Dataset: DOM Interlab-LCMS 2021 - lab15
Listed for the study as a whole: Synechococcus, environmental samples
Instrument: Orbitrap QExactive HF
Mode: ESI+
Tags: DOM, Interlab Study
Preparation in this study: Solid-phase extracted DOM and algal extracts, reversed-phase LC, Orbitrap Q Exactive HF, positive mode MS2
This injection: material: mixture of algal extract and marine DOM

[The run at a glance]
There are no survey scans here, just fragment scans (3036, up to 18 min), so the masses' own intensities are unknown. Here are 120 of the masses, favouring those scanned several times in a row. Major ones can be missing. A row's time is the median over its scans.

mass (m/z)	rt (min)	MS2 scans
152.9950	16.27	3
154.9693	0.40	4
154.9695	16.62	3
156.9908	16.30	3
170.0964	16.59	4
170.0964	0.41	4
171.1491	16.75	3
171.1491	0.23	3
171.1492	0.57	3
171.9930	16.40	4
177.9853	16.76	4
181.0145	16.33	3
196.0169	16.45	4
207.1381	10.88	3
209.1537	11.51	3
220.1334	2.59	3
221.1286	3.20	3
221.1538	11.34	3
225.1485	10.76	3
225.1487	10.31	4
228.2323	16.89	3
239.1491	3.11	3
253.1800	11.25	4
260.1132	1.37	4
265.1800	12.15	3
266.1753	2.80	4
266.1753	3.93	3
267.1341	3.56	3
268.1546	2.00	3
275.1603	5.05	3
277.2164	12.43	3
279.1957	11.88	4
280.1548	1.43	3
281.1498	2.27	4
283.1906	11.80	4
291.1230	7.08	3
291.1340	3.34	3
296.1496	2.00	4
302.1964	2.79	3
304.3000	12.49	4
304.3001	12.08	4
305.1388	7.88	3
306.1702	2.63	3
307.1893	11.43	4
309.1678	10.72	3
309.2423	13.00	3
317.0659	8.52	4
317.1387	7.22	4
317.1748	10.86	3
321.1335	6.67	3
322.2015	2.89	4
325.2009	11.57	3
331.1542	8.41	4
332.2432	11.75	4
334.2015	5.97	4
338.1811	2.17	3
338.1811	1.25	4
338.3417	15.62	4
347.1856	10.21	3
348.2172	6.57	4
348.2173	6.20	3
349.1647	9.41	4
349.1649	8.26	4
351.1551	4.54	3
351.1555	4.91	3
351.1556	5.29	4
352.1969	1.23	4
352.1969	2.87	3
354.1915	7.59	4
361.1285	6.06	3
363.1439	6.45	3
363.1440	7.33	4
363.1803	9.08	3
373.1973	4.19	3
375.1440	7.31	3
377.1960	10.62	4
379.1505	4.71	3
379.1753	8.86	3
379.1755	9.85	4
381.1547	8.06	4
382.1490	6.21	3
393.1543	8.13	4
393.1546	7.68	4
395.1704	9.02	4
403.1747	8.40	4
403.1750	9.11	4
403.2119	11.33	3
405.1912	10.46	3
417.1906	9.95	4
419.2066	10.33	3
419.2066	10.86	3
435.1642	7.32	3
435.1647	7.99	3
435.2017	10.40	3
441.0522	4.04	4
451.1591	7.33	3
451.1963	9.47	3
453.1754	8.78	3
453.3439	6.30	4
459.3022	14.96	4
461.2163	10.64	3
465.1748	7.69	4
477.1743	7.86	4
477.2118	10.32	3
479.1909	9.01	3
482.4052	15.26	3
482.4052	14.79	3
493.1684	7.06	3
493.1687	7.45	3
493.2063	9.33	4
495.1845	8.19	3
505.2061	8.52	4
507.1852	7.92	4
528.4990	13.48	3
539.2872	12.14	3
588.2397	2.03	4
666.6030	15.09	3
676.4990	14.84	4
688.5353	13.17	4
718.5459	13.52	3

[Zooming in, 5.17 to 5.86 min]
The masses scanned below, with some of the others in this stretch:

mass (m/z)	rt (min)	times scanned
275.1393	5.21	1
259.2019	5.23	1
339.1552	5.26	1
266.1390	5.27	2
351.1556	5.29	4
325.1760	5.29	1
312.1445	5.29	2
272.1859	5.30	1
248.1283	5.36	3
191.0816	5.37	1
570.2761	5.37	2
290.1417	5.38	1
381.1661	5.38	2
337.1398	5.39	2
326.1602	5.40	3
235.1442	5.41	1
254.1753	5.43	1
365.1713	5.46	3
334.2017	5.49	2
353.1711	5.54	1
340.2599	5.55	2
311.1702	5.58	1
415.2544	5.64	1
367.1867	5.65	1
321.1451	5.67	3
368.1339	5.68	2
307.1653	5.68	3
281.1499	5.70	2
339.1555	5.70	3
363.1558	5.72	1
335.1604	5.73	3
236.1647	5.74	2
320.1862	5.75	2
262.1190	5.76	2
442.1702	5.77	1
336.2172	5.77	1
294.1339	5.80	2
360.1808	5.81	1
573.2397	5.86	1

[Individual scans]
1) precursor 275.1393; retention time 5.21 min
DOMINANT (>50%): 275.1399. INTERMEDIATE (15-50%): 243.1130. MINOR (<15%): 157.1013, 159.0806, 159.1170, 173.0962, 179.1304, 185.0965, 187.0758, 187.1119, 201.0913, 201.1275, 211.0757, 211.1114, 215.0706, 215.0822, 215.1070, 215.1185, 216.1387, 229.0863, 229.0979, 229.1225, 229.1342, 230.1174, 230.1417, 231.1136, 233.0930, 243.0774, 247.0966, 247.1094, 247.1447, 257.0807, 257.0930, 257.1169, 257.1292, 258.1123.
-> The ion is C15H19N2O3+. Confidence 0.99.
Peak formulas, by exact mass: 157.1013 C12H13+; 159.0806 C11H11O+; 159.1170 C12H15+; 173.0962 C12H13O+; 179.1304 C11H17NO+•; 185.0965 C13H13O+ loss of C2H6N2O2; 187.0758 C12H11O2+ loss of C3H8N2O; 187.1119 C13H15O+ loss of C2H4N2O2; 201.0913 C13H13O2+ loss of C2H6N2O; 201.1275 C14H17O+ loss of CH2N2O2; 211.0757 C14H11O2+; 215.0706 C13H11O3+ loss of C2H8N2; 215.0822 C12H11N2O2+ loss of C3H8O; 215.1070 C14H15O2+ loss of CH4N2O; 215.1185 C13H15N2O+ loss of C2H4O2; 216.1387 C14H18NO+ loss of CHNO2; 229.0863 C14H13O3+ loss of CH6N2; 229.0979 C13H13N2O2+ loss of C2H6O; 229.1342 C14H17N2O+ loss of CH2O2; 230.1174 C14H16NO2+ loss of CH3NO; 230.1417 C14H18N2O+•; 231.1136 C13H15N2O2+ loss of C2H4O; 233.0930 C12H13N2O3+ loss of C3H6; 243.1130 C14H15N2O2+ loss of CH4O; 247.1447 C14H19N2O2+ loss of CO; 257.1292 C15H17N2O2+ loss of H2O; 258.1123 C15H16NO3+ loss of NH3; 275.1399 C15H19N2O3+ (precursor)

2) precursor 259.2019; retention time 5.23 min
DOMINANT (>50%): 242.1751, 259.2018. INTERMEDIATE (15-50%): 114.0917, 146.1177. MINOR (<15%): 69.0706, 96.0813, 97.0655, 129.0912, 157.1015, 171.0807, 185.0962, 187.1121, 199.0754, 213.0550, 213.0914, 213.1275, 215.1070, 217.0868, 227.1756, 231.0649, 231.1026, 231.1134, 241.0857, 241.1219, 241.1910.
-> Ion C13H27N2O3+, likely [M+H]+ of C13H26N2O3; structure open. Confidence 0.96. Class: Fatty Acyls.
Structure candidates for C13H26N2O3 [M+H]+, most likely first: methyl 6-(6-aminohexanoylamino)hexanoate, COC(=O)CCCCCNC(=O)CCCCCN (in silico) 21%; none of these 79%
Peak formulas, by exact mass: 69.0706 C5H9+; 114.0917 C6H12NO+; 129.0912 C7H13O2+; 146.1177 C7H16NO2+; 227.1756 C12H23N2O2+ loss of CH4O; 242.1751 C13H24NO3+ loss of NH3; 259.2018 C13H27N2O3+ (precursor)

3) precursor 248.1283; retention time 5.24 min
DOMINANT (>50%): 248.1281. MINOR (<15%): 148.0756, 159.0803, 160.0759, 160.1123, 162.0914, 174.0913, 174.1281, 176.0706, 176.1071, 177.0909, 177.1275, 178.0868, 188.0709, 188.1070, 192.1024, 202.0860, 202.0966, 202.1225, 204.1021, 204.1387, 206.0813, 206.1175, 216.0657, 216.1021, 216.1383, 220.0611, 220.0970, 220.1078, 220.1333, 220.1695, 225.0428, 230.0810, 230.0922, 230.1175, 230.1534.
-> The ion is C14H18NO3+. Confidence 0.99.
Peak formulas, by exact mass: 148.0756 C9H10NO+; 159.0803 C11H11O+ loss of C3H7NO2; 160.0759 C10H10NO+ loss of C4H8O2; 160.1123 C11H14N+ loss of C3H4O3; 162.0914 C10H12NO+ loss of C4H6O2; 174.0913 C11H12NO+ loss of C3H6O2; 174.1281 C12H16N+ loss of C2H2O3; 176.0706 C10H10NO2+ loss of C4H8O; 176.1071 C11H14NO+ loss of C3H4O2; 177.0909 C11H13O2+ loss of C3H5NO; 177.1275 C12H17O+ loss of C2HNO2; 178.0868 C10H12NO2+ loss of C4H6O; 188.0709 C11H10NO2+ loss of C3H8O; 188.1070 C12H14NO+ loss of C2H4O2; 192.1024 C11H14NO2+ loss of C3H4O; 202.0860 C12H12NO2+ loss of C2H6O; 202.1225 C13H16NO+ loss of CH2O2; 204.1021 C12H14NO2+ loss of C2H4O; 204.1387 C13H18NO+ loss of CO2; 206.0813 C11H12NO3+ loss of C3H6; 206.1175 C12H16NO2+ loss of C2H2O; 216.1021 C13H14NO2+ loss of CH4O; 220.0970 C12H14NO3+ loss of C2H4; 220.1333 C13H18NO2+ loss of CO; 230.1175 C14H16NO2+ loss of H2O; 248.1281 C14H18NO3+ (precursor)

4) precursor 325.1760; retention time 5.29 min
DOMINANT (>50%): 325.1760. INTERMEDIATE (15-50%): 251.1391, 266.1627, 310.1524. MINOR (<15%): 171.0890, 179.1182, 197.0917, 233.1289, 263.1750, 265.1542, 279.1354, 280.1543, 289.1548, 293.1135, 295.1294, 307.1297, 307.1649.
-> Ion C16H25N2O5+, likely [M+H]+ of C16H24N2O5; structure open. Confidence 0.86.
Structure candidates for C16H24N2O5 [M+H]+, most likely first: COC1=C(NC2=CCCCC2)CC(O)(CO)CC1=NCC(=O)O (in silico) 15%; none of these 85%
Peak formulas, by exact mass: 179.1182 C10H15N2O+; 233.1289 C13H17N2O2+ loss of C3H8O3; 251.1391 C13H19N2O3+ loss of C3H6O2; 266.1627 C14H22N2O3+•; 279.1354 C14H19N2O4+ loss of C2H6O; 289.1548 C16H21N2O3+ loss of 2 H2O; 295.1294 C14H19N2O5+ loss of C2H6; 307.1649 C16H23N2O4+ loss of H2O; 310.1524 C15H22N2O5+•; 325.1760 C16H25N2O5+ (precursor)

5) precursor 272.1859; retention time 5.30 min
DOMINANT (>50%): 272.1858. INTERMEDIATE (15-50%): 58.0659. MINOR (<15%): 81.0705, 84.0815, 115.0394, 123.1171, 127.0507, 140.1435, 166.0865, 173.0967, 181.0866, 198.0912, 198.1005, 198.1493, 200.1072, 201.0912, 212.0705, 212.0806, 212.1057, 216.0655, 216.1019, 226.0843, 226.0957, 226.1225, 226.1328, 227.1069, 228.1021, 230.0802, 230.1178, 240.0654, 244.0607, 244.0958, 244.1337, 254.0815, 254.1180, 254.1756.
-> Ion C14H26NO4+, likely [M+H]+ of C14H25NO4; structure open. Confidence 0.74.
Structure candidates for C14H25NO4 [M+H]+, most likely first: COC(=O)CCC(=O)OC1CC(C)(C)NC(C)(C)C1 9%; CC1(C)CC(OC(=O)CCCC(=O)O)CC(C)(C)N1 7%; none of these 84%
Peak formulas, by exact mass: 58.0659 C3H8N+; 81.0705 C6H9+; 84.0815 C5H10N+; 115.0394 C5H7O3+; 123.1171 C9H15+; 140.1435 C9H18N+; 173.0967 C12H13O+; 198.1493 C11H20NO2+ loss of C3H6O2; 212.1057 C11H16O4+•; 254.1756 C14H24NO3+ loss of H2O; 272.1858 C14H26NO4+ (precursor)

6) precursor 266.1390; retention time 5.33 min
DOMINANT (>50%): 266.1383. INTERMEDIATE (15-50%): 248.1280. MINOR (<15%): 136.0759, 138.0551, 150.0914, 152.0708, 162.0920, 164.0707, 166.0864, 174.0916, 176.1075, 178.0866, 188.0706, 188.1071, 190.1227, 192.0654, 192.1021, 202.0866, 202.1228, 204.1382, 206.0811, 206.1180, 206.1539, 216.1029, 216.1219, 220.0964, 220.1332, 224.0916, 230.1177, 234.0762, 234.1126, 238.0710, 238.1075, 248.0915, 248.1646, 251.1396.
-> The ion is C14H20NO4+. Confidence 1.00.
Peak formulas, by exact mass: 136.0759 C8H10NO+; 138.0551 C7H8NO2+; 150.0914 C9H12NO+; 152.0708 C8H10NO2+; 162.0920 C10H12NO+; 164.0707 C9H10NO2+; 166.0864 C9H12NO2+; 174.0916 C11H12NO+ loss of C3H8O3; 176.1075 C11H14NO+ loss of C3H6O3; 178.0866 C10H12NO2+ loss of C4H8O2; 188.0706 C11H10NO2+; 188.1071 C12H14NO+ loss of C2H6O3; 190.1227 C12H16NO+ loss of C2H4O3; 192.0654 C10H10NO3+ loss of C4H10O; 192.1021 C11H14NO2+ loss of C3H6O2; 202.0866 C12H12NO2+; 202.1228 C13H16NO+ loss of CH2O2 + H2O; 204.1382 C13H18NO+ loss of CH2O3; 206.0811 C11H12NO3+ loss of C3H8O; 206.1180 C12H16NO2+ loss of C2H4O2; 216.1029 C13H14NO2+; 220.0964 C12H14NO3+ loss of C2H6O; 220.1332 C13H18NO2+ loss of CH2O2; 224.0916 C11H14NO4+ loss of C3H6; 230.1177 C14H16NO2+ loss of 2 H2O; 234.1126 C13H16NO3+ loss of CH4O; 238.1075 C12H16NO4+ loss of C2H4; 248.1280 C14H18NO3+ loss of H2O; 266.1383 C14H20NO4+ (precursor)

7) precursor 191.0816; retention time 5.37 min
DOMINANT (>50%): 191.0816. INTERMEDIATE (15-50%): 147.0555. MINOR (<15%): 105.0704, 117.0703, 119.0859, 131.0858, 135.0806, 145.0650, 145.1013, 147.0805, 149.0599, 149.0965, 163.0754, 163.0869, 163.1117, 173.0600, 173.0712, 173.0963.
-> The ion is C10H11N2O2+. Confidence 1.00.
Peak formulas, by exact mass: 147.0555 C8H7N2O+ loss of C2H4O; 173.0712 C10H9N2O+ loss of H2O; 191.0816 C10H11N2O2+ (precursor)

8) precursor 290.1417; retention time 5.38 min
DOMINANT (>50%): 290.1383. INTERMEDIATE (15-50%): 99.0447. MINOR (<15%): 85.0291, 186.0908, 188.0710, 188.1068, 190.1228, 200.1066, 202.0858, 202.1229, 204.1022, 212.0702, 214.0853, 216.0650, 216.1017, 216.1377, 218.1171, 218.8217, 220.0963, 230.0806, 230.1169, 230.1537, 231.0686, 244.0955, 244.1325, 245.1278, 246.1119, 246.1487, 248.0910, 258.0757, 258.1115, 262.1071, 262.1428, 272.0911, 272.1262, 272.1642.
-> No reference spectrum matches. Formula candidates: C13H24NO4S+, score 0.26. Mass differences fit C3H9N to 231.0686. By mass alone: 99.0447 C5H7O2+, 85.0291 C4H5O2+.

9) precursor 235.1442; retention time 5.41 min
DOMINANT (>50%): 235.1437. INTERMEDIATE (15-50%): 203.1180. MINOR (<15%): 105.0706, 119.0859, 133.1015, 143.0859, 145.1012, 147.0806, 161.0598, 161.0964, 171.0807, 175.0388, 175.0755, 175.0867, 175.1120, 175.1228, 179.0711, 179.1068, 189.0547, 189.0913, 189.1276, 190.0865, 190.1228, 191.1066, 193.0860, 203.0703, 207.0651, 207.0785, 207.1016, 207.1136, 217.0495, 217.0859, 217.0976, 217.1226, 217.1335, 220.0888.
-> Ion formula probably C13H19N2O2+. Confidence 0.84.
Peak formulas, by exact mass: 147.0806 C10H11O+ loss of C3H8N2O; 161.0598 C10H9O2+ loss of C3H10N2; 161.0964 C11H13O+ loss of C2H6N2O; 175.0755 C11H11O2+ loss of C2H8N2; 175.0867 C10H11N2O+ loss of C3H8O; 175.1120 C12H15O+ loss of CH4N2O; 175.1228 C11H15N2+ loss of C2H4O2; 179.1068 C11H15O2+ loss of C2H4N2; 189.0913 C12H13O2+ loss of CH6N2; 203.1180 C12H15N2O+ loss of CH4O; 217.1335 C13H17N2O+ loss of H2O; 235.1437 C13H19N2O2+ (precursor)

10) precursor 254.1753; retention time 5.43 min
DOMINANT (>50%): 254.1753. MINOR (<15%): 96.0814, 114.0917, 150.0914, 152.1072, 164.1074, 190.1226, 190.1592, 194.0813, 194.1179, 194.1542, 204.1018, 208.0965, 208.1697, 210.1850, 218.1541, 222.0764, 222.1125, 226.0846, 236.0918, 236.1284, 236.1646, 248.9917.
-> Ion C14H24NO3+, likely [M+H]+ of C14H23NO3; structure open. Confidence 0.84.
Peak formulas, by exact mass: 96.0814 C6H10N+; 114.0917 C6H12NO+; 150.0914 C9H12NO+; 152.1072 C9H14NO+; 164.1074 C10H14NO+ loss of C4H10O2; 190.1226 C12H16NO+; 190.1592 C13H20N+ loss of CH2O2 + H2O; 194.1179 C11H16NO2+ loss of C3H8O; 194.1542 C12H20NO+ loss of C2H4O2; 208.1697 C13H22NO+ loss of CH2O2; 210.1850 C13H24NO+ loss of CO2; 218.1541 C14H20NO+ loss of 2 H2O; 236.1646 C14H22NO2+ loss of H2O; 254.1753 C14H24NO3+ (precursor)

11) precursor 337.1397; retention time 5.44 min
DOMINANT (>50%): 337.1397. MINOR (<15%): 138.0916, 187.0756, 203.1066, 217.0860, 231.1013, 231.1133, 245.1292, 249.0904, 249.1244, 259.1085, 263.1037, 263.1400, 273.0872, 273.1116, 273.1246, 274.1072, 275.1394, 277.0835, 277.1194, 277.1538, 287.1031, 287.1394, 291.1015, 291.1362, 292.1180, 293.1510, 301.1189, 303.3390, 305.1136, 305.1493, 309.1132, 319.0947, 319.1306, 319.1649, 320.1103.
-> Ion formula probably C16H21N2O6+. Confidence 0.81.
Peak formulas, by exact mass: 138.0916 C8H12NO+; 187.0756 C12H11O2+; 203.1066 C13H15O2+; 217.0860 C13H13O3+; 231.1013 C14H15O3+; 231.1133 C13H15N2O2+; 245.1292 C14H17N2O2+ loss of C2H4O4; 249.1244 C13H17N2O3+ loss of C3H4O3; 259.1085 C14H15N2O3+ loss of C2H6O3; 263.1037 C13H15N2O4+ loss of C3H6O2; 263.1400 C14H19N2O3+ loss of C2H2O3; 273.0872 C14H13N2O4+; 273.1246 C15H17N2O3+ loss of CH2O2 + H2O; 274.1072 C15H16NO4+ loss of CH5NO2; 275.1394 C15H19N2O3+ loss of CH2O3; 277.0835 C13H13N2O5+ loss of C3H8O; 277.1194 C14H17N2O4+ loss of C2H4O2; 287.1031 C15H15N2O4+; 292.1180 C15H18NO5+ loss of CH3NO; 293.1510 C15H21N2O4+ loss of CO2; 301.1189 C16H17N2O4+ loss of 2 H2O; 305.1136 C15H17N2O5+ loss of CH4O; 319.1306 C16H19N2O5+ loss of H2O; 337.1397 C16H21N2O6+ (precursor)

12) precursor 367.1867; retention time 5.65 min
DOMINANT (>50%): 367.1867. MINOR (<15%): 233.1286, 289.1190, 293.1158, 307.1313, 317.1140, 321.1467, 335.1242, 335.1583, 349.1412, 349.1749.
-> Ion formula probably C18H27N2O6+. Confidence 0.80.
Peak formulas, by exact mass: 233.1286 C13H17N2O2+; 289.1190 C15H17N2O4+; 367.1867 C18H27N2O6+ (precursor)

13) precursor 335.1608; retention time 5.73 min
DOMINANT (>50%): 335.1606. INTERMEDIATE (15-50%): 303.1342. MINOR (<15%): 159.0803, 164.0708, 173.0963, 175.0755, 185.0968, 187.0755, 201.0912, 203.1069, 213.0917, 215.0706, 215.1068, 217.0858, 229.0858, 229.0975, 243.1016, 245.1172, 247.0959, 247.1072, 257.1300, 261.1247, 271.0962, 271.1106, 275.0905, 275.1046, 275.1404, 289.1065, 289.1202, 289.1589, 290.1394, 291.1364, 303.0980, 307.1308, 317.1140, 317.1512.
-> The ion is C17H23N2O5+. Confidence 0.97.
Peak formulas, by exact mass: 159.0803 C11H11O+; 164.0708 C9H10NO2+; 173.0963 C12H13O+; 175.0755 C11H11O2+; 185.0968 C13H13O+; 187.0755 C12H11O2+; 201.0912 C13H13O2+; 203.1069 C13H15O2+; 213.0917 C14H13O2+; 215.0706 C13H11O3+; 215.1068 C14H15O2+; 217.0858 C13H13O3+; 229.0858 C14H13O3+; 229.0975 C13H13N2O2+; 243.1016 C15H15O3+ loss of C2H8N2O2; 245.1172 C15H17O3+ loss of C2H6N2O2; 257.1300 C15H17N2O2+ loss of C2H6O3; 261.1247 C14H17N2O3+ loss of C3H6O2; 271.0962 C16H15O4+; 275.1404 C15H19N2O3+ loss of C2H4O2; 290.1394 C16H20NO4+ loss of CH3NO; 303.1342 C16H19N2O4+ loss of CH4O; 317.1512 C17H21N2O4+ loss of H2O; 335.1606 C17H23N2O5+ (precursor)

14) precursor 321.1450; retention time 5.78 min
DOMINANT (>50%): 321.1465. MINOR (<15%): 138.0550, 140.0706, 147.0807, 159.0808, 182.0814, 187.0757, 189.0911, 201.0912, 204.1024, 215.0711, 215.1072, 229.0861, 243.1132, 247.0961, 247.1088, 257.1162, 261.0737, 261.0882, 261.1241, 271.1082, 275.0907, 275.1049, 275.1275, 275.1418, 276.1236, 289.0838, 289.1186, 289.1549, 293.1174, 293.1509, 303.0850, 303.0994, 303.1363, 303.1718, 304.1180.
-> The ion is C16H21N2O5+. Confidence 0.99.
Peak formulas, by exact mass: 138.0550 C7H8NO2+; 140.0706 C7H10NO2+; 147.0807 C10H11O+; 159.0808 C11H11O+; 182.0814 C9H12NO3+; 187.0757 C12H11O2+; 189.0911 C12H13O2+; 201.0912 C13H13O2+; 204.1024 C12H14NO2+; 215.0711 C13H11O3+; 215.1072 C14H15O2+; 229.0861 C14H13O3+ loss of C2H8N2O2; 243.1132 C14H15N2O2+ loss of C2H6O3; 247.0961 C14H15O4+ loss of C2H6N2O; 247.1088 C13H15N2O3+ loss of C3H6O2; 261.0882 C13H13N2O4+ loss of C3H8O; 261.1241 C14H17N2O3+ loss of C2H4O2; 271.1082 C15H15N2O3+; 276.1236 C15H18NO4+ loss of CH3NO; 289.1186 C15H17N2O4+ loss of CH4O; 293.1509 C15H21N2O4+ loss of CO; 304.1180 C16H18NO5+ loss of NH3; 321.1465 C16H21N2O5+ (precursor)

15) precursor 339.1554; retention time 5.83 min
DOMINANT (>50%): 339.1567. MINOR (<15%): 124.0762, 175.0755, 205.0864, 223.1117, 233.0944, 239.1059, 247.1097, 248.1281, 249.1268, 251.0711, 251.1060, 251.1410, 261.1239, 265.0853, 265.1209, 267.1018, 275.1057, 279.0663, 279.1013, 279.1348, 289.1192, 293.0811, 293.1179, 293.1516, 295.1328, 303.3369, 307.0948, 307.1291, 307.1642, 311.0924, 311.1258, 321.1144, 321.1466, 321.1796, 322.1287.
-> The ion is C16H23N2O6+. This ion alone may not settle the call.

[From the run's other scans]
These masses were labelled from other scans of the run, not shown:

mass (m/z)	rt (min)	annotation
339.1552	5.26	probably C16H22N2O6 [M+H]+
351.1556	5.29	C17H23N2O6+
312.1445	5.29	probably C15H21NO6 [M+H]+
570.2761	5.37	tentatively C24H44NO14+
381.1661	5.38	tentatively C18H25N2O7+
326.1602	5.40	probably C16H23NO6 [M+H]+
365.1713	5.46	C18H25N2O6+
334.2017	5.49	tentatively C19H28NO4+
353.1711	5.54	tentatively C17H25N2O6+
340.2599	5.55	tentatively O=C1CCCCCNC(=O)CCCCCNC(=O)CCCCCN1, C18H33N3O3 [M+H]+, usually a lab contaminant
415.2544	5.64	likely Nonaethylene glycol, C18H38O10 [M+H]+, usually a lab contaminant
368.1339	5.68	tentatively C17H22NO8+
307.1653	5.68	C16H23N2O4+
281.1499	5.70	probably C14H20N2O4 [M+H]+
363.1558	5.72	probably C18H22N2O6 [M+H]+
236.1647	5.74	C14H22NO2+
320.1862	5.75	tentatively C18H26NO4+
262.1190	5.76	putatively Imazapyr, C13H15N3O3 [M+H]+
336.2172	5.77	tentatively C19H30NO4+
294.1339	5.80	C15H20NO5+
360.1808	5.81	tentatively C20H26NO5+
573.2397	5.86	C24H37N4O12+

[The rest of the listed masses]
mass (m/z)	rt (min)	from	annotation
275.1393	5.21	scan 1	C15H19N2O3+
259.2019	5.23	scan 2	probably C13H26N2O3 [M+H]+
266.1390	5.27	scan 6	C14H20NO4+
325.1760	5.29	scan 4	probably C16H24N2O5 [M+H]+
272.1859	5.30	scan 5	probably C14H25NO4 [M+H]+
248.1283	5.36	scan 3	C14H18NO3+
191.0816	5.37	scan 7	C10H11N2O2+
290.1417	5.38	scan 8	unknown
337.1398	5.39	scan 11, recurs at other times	tentatively C16H21N2O6+ (perhaps background, or a peak's tail)
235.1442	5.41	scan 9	tentatively C13H19N2O2+
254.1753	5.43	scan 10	probably C14H23NO3 [M+H]+
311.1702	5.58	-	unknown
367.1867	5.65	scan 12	tentatively C18H27N2O6+
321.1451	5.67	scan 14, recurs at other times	C16H21N2O5+ (perhaps background, or a peak's tail)
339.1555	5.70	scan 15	probably C16H23N2O6+
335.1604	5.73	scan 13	C17H23N2O5+
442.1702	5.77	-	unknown